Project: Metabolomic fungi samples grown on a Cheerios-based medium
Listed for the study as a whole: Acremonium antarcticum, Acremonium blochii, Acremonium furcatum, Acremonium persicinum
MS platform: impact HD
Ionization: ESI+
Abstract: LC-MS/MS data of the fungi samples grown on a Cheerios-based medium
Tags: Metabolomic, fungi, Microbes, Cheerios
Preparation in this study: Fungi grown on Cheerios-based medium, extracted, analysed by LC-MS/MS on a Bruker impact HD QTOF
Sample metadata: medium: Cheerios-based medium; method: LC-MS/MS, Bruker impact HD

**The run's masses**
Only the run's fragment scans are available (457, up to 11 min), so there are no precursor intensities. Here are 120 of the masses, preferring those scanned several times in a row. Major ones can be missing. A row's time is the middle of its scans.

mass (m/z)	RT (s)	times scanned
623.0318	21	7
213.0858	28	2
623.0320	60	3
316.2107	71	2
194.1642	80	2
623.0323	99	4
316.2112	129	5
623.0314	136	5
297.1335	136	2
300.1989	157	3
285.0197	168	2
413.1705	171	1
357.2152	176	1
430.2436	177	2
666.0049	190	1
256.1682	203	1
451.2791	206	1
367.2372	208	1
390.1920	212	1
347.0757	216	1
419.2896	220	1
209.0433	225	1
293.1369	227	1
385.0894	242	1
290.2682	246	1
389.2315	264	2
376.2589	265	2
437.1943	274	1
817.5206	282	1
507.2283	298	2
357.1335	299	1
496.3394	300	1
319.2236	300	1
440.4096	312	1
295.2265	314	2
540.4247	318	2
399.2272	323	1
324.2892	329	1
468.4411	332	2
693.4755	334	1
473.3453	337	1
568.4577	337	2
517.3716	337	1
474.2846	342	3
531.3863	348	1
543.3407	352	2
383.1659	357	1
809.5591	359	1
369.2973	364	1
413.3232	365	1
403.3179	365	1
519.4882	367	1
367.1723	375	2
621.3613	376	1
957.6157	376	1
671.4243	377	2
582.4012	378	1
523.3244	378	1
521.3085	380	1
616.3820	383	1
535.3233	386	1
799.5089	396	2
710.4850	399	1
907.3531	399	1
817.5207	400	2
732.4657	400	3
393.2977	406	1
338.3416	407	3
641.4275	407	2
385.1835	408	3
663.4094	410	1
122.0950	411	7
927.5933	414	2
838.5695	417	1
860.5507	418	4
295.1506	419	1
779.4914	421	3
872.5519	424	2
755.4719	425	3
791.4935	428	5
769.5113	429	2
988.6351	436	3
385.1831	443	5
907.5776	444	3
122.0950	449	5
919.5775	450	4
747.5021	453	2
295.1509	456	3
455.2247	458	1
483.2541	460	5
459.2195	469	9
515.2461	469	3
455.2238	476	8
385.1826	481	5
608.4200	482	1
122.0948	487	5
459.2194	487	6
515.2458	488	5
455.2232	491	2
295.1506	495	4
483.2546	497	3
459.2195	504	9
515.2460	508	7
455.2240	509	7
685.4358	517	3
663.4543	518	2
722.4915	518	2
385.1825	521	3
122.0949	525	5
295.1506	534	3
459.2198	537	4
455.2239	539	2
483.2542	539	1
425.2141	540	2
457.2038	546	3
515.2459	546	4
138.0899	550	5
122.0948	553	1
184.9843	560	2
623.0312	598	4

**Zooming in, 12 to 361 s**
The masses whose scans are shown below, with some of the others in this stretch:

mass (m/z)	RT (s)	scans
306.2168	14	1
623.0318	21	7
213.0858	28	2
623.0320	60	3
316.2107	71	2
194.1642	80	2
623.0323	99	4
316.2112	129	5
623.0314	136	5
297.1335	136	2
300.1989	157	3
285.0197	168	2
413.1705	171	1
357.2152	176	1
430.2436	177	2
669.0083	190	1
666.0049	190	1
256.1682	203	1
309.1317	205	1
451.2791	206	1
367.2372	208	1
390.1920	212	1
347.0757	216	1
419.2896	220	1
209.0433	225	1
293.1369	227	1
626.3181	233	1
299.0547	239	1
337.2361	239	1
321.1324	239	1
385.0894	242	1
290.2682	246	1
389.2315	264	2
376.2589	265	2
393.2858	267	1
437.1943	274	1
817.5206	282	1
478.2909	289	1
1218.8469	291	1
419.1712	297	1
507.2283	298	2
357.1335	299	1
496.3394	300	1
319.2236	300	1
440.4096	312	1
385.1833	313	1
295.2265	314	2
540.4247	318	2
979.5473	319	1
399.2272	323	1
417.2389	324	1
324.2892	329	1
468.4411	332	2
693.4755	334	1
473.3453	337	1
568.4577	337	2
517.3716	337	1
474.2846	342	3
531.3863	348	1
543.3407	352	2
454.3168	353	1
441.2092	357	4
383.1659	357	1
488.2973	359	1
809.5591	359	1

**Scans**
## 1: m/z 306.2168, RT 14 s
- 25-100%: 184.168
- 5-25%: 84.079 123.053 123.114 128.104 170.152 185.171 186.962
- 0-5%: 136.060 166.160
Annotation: Low-mass fragments fit 84.079 C5H10N+. Possible markers: 84.079 (lysine or pipecolate immonium). Candidate ion formulas, none certain: C17H28N3O2+ 0.45. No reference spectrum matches.

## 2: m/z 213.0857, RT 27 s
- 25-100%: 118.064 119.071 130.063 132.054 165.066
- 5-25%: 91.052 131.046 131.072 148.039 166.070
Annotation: Assigned ions: 148.039 C8H6NO2+, 118.064 C8H8N+. [M+H]+ of C9H12N2O4, probably NC(CO)C(O)c1ccc([N+](=O)[O-])cc1.

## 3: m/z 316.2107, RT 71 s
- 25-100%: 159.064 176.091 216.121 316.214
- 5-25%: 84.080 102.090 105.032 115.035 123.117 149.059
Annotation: Assigned product ions: 216.121 C10H18NO4+, 176.091 C7H14NO4+, 159.064 C7H11O4+, 149.059 C9H9O2+. [M+H]+ of C16H29NO5; best candidate, uncertain: COC(=O)CCC(=O)OCCN1C(C)(C)CC(O)CC1(C)C. Confidence 0.52.
Ranked candidates for C16H29NO5 [M+H]+:
  0.52 COC(=O)CCC(=O)OCCN1C(C)(C)CC(O)CC1(C)C
  0.06 C=C(CC(=O)OC)OOCCN1C(C)(C)CC(O)CC1(C)C
  0.03 COC(=O)CCC(=O)OCCN1C(C)(C)CCC(O)C1(C)C
  0.39 none of these

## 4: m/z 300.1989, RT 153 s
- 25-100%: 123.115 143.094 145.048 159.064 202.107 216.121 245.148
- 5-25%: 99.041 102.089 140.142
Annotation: Low-mass fragments fit 140.142 C9H18N+. No formula scored well. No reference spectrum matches.

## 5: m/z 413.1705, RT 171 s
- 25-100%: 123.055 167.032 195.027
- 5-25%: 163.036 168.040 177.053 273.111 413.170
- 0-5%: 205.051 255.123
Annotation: Candidate ion formulas, none certain: C22H25N2O6+ 0.55. Top candidate: [M+H]+ of C22H24N2O6. Assuming C22H25N2O6+: fragment formulas: 195.027 C9H7O5+, 167.032 C8H7O4+, 163.036 C9H7O3+. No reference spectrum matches.

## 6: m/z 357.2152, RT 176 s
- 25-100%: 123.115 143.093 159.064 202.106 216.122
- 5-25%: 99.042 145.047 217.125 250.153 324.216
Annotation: Likely magnesium adduct ion: MgC17H34N2O2Cl+. Confidence 0.51.

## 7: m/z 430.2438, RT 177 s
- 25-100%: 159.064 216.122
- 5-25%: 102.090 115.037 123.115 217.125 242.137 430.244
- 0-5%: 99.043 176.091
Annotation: Assigned product ions: 216.122 C10H18NO4+, 159.064 C7H11O4+, 123.115 C9H15+. [M+H]+ of C21H35NO8, probably COC(=O)CCC(=O)OCCN1C(C)(C)CC(OC(=O)CCC(=O)OC)CC1(C)C. Confidence 0.78. Class: Carboxylic acids and derivatives.
Ranked candidates for C21H35NO8 [M+H]+:
  0.78 COC(=O)CCC(=O)OCCN1C(C)(C)CC(OC(=O)CCC(=O)OC)CC1(C)C
  0.22 none of these

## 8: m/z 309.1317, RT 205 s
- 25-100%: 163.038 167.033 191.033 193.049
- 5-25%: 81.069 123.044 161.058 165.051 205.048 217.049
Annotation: Tentatively CC1CCCC(O)CC(=O)Cc2cc(O)cc(O)c2C(=O)O1 or a related isomer (C16H20O6, [M+H]+). Confidence 0.64. Class: Macrolides and analogues.

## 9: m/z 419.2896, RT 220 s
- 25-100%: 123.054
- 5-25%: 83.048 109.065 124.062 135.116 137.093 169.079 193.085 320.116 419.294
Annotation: Low-mass fragments fit 135.116 C10H15+, 109.065 C7H9O+. No formula scored well. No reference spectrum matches.

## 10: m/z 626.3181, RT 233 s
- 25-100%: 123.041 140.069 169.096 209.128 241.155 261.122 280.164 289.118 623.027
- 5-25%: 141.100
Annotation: Fragments: 280.164 C14H22N3O3+, 169.096 C8H13N2O2+. Likely formula C32H43N5O8 ([M+H]+, ion C32H44N5O8+). Confidence 0.76.

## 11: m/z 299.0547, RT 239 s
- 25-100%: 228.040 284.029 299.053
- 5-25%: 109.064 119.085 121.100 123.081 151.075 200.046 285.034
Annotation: Likely formula C16H10O6 ([M+H]+, ion C16H11O6+). Confidence 0.76.
Ranked candidates for C16H10O6 [M+H]+:
  0.23 3'-Methoxycoumestrol, COc1cc2c(cc1O)oc1c3ccc(O)cc3oc(=O)c21
  0.07 2,7-dihydroxy-3-methoxy-[1]benzofuro[2,3-b]chromen-11-one, COc1cc2oc3oc4c(O)cccc4c3c(=O)c2cc1O
  0.05 3,9-dihydroxy-4-methoxy-[1]benzofuro[3,2-c]chromen-6-one, COc1c(O)ccc2c1oc(=O)c1c3ccc(O)cc3oc21
  0.05 3,8-dihydroxy-9-methoxy-[1]benzofuro[3,2-c]chromen-6-one, COc1cc2oc3c4ccc(O)cc4oc(=O)c3c2cc1O
  0.04 Isotrifoliol, COc1cc(O)cc2oc(=O)c3c4ccc(O)cc4oc3c12
  0.56 none of these

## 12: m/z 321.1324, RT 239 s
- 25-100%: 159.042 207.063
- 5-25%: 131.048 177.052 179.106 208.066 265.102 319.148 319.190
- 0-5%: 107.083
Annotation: Tentative composition C17H21O6+. This ion alone may not settle the call. Confidence 0.54.

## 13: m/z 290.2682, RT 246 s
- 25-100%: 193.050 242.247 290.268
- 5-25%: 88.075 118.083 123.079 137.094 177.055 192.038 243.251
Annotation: Assigned ions: 242.247 C15H32NO+, 123.079 C8H11O+, 88.075 C4H10NO+. Tentative composition C16H36NO3+. Confidence 0.54.

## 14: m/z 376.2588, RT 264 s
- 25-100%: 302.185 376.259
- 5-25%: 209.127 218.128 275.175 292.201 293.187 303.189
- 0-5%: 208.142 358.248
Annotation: Assigned ions: 358.248 C21H32N3O2+, 275.175 C16H23N2O2+, 209.127 C11H17N2O2+, 208.142 C11H18N3O+. [M+H]+ of C21H33N3O3, probably CC(C)(C)C(=O)Nc1cc(NC(=O)C(C)(C)C)cc(NC(=O)C(C)(C)C)c1. Confidence 0.71. Class: Benzene and substituted derivatives.
Ranked candidates for C21H33N3O3 [M+H]+:
  0.71 CC(C)(C)C(=O)Nc1cc(NC(=O)C(C)(C)C)cc(NC(=O)C(C)(C)C)c1
  0.29 none of these

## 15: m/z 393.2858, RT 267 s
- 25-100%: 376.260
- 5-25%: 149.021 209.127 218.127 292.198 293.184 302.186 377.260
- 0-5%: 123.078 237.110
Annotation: Appears at about the same time as scan 14, and the two masses fit one molecule, C21H33N3O3, as [M+H]+ there and [M+NH4]+ here. So this ion is probably C21H37N4O3+.

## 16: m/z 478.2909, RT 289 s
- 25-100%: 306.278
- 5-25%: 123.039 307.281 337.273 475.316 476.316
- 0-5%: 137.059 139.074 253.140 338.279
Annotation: Fragments: 338.279 C17H41NO3P+, 337.273 C21H37O3+, 306.278 C20H36NO+. Tentative composition C23H45NO7P+. Confidence 0.66. Class: Glycerophospholipids.
Ranked candidates for C23H44NO7P [M+H]+:
  0.40 GP-NAE 18:2, CCCCCC=CCC=CCCCCCCCC(=O)NCCOP(=O)(O)OCC(O)CO
  0.04 CCCCCC=CCC=CCCCCCCCC(=O)C(CN)OP(=O)(O)OCC(O)CO
  0.56 none of these

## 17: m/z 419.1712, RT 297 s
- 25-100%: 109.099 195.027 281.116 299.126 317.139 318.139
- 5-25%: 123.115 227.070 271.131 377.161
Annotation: Assigned ions: 299.126 C18H19O4+, 281.116 C18H17O3+, 195.027 C9H7O5+, 109.099 C8H13+. Tentative composition C22H27O8+. Confidence 0.88.

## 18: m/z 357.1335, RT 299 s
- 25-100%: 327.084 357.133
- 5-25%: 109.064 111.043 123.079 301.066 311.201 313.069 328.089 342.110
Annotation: Neutral losses: C4H8 to 301.066. Assigned product ions: 327.084 C18H15O6+, 301.066 C16H13O6+, 111.043 C6H7O2+. [M+H]+ of C20H20O6; best candidate, uncertain: Deoxyherqueinone, COC1=C(O)c2c(O)c3c(c4c(C)cc(O)c(c24)C1=O)OC(C)C3(C)C. Confidence 0.55.
Ranked candidates for C20H20O6 [M+H]+:
  0.55 Deoxyherqueinone, COC1=C(O)c2c(O)c3c(c4c(C)cc(O)c(c24)C1=O)OC(C)C3(C)C
  0.11 Herqueichrysin, COc1c(O)c(O)c2c3c(c(O)c4c2c1C(=O)C=C4C)C(C)(C)C(C)O3
  0.04 COc1ccc2c(=O)c3c(O)cc4c(c3oc2c1OC)C(C)(C)C(C)O4
  0.04 C=CC(C)(C)c1c(O)cc(OC)c2c(=O)c3ccc(O)c(OC)c3oc12
  0.26 none of these

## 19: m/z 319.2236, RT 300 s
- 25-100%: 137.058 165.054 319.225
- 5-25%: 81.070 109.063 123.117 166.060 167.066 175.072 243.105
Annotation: Fragments: 165.054 C9H9O3+, 137.058 C8H9O2+, 123.117 C9H15+, 109.063 C7H9O+, 81.070 C6H9+. Tentative composition C20H31O3+. Confidence 0.76.

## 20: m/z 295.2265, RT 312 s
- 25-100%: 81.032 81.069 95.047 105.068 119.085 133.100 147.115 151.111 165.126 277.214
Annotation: Neutral losses: H2O to 277.214. Assigned product ions: 165.126 C11H17O+, 151.111 C10H15O+, 95.047 C6H7O+, 81.032 C5H5O+. Probably FA 18:3;O, C18H30O3, as [M+H]+. Confidence 0.70.

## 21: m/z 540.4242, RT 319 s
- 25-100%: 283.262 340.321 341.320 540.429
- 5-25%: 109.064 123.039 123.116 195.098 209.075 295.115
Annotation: Tentative composition C31H58NO6+. This scan alone may not settle the call.

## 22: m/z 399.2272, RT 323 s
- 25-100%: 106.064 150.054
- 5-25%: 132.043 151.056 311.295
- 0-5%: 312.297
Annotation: Fragment formulas: 150.054 C8H8NO2+, 106.064 C7H8N+. Tentatively CCCCOC(=O)Nc1ccc(Cc2ccc(NC(=O)OCCCC)cc2)cc1 or a related isomer (C23H30N2O4, [M+H]+). Confidence 0.50. Class: Benzene and substituted derivatives.
Ranked candidates for C23H30N2O4 [M+H]+:
  0.20 CCCCOC(=O)Nc1ccc(Cc2ccc(NC(=O)OCCCC)cc2)cc1
  0.19 CC(C)COC(=O)Nc1ccc(Cc2ccc(NC(=O)OCC(C)C)cc2)cc1
  0.61 none of these

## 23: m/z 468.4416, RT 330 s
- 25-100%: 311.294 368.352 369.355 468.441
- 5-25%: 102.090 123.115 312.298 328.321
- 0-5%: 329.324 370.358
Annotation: Candidate ion formulas, none certain: C29H58NO3+ 0.81. Top candidate: [M+H]+ of C29H57NO3. Assuming C29H58NO3+: assigned ions: 368.352 C23H46NO2+, 311.294 C20H39O2+, 123.115 C9H15+, 102.090 C5H12NO+. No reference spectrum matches.

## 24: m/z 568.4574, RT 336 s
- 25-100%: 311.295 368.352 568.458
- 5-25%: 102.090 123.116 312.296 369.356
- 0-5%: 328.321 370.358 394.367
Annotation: Peaks explained: 394.367 C25H48NO2+, 123.116 C9H15+, 102.090 C5H12NO+. Tentative composition C33H62NO6+.

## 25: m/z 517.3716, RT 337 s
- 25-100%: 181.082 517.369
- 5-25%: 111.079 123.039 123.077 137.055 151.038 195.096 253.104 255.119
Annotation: No formula scored well. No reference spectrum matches.

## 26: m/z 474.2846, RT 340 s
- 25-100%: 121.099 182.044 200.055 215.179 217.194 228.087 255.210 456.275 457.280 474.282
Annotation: Peaks explained: 255.210 C19H27+, 215.179 C16H23+. Likely formula C27H39NO6 ([M+H]+, ion C27H40NO6+). Confidence 0.86.

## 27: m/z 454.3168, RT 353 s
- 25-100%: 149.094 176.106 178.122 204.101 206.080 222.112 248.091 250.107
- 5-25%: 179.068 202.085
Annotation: Tentative composition C25H44NO6+. This ion alone may not settle the call. Confidence 0.63.

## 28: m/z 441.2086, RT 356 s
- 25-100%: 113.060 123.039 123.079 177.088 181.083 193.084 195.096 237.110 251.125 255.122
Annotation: Likely formula C20H34O9 ([M+Na]+, ion C20H34NaO9+). This scan alone may not settle the call. Confidence 0.72.

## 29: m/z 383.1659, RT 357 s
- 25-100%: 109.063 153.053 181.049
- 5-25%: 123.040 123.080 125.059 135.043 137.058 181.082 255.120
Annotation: No formula scored well. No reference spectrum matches.

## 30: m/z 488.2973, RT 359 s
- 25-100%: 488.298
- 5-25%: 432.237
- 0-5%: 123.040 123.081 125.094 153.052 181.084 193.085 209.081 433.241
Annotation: Tentative composition C26H43NNaO6+. This scan alone may not settle the call. Confidence 0.84.

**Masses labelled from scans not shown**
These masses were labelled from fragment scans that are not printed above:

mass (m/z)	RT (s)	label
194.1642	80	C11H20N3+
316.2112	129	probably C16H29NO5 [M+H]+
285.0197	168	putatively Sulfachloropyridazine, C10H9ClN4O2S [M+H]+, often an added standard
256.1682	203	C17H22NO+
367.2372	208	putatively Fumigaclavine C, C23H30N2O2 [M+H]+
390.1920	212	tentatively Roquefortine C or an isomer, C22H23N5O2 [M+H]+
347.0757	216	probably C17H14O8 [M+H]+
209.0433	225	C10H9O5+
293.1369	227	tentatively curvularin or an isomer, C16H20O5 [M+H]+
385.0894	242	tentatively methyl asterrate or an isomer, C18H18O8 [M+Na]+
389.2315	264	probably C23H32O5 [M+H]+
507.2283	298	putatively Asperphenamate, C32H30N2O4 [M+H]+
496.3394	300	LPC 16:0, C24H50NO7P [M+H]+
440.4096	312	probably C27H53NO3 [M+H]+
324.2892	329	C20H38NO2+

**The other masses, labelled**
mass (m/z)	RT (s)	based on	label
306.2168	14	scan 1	unknown
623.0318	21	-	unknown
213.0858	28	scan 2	likely NC(CO)C(O)c1ccc([N+](=O)[O-])cc1, C9H12N2O4 [M+H]+
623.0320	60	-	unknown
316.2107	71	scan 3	tentatively COC(=O)CCC(=O)OCCN1C(C)(C)CC(O)CC1(C)C, C16H29NO5 [M+H]+, usually a lab contaminant
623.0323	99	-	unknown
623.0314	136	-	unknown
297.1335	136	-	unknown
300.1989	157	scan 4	unknown
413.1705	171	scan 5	unknown
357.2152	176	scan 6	probably a magnesium adduct ion
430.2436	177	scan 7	likely COC(=O)CCC(=O)OCCN1C(C)(C)CC(OC(=O)CCC(=O)OC)CC1(C)C, C21H35NO8 [M+H]+, usually a lab contaminant
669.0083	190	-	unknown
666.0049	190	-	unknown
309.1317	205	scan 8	tentatively CC1CCCC(O)CC(=O)Cc2cc(O)cc(O)c2C(=O)O1 or an isomer, C16H20O6 [M+H]+
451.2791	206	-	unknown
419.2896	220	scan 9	unknown
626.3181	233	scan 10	probably C32H43N5O8 [M+H]+
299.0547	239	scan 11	probably C16H10O6 [M+H]+
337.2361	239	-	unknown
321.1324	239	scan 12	tentatively C17H21O6+
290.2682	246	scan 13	tentatively C16H36NO3+
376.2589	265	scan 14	likely CC(C)(C)C(=O)Nc1cc(NC(=O)C(C)(C)C)cc(NC(=O)C(C)(C)C)c1, C21H33N3O3 [M+H]+, usually a lab contaminant
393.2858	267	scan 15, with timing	probably [M+NH4]+ of the molecule that gives 376.2589 (C21H33N3O3), usually a lab contaminant
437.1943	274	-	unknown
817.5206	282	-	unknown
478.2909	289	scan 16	tentatively C23H45NO7P+
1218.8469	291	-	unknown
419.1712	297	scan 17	tentatively C22H27O8+
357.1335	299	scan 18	tentatively Deoxyherqueinone, C20H20O6 [M+H]+
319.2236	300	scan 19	tentatively C20H31O3+
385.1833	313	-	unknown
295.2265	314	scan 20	likely FA 18:3;O, C18H30O3 [M+H]+
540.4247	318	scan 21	tentatively C31H58NO6+
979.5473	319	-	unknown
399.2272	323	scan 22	tentatively CCCCOC(=O)Nc1ccc(Cc2ccc(NC(=O)OCCCC)cc2)cc1 or an isomer, C23H30N2O4 [M+H]+, usually a lab contaminant
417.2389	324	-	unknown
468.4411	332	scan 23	unknown
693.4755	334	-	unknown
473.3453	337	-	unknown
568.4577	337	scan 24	tentatively C33H62NO6+
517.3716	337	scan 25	unknown
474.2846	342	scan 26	probably C27H39NO6 [M+H]+
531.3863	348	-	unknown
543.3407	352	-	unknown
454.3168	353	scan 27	tentatively C25H44NO6+
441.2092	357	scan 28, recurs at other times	probably C20H34O9 [M+Na]+ (perhaps background, or a peak's tail)
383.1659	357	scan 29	unknown
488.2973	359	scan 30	tentatively C26H43NNaO6+
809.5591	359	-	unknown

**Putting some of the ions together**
- At 265 s, 2 masses probably come from one molecule, likely CC(C)(C)C(=O)Nc1cc(NC(=O)C(C)(C)C)cc(NC(=O)C(C)(C)C)c1 (C21H33N3O3), usually a lab contaminant: 376.2589 [M+H]+ and 393.2858 [M+NH4]+.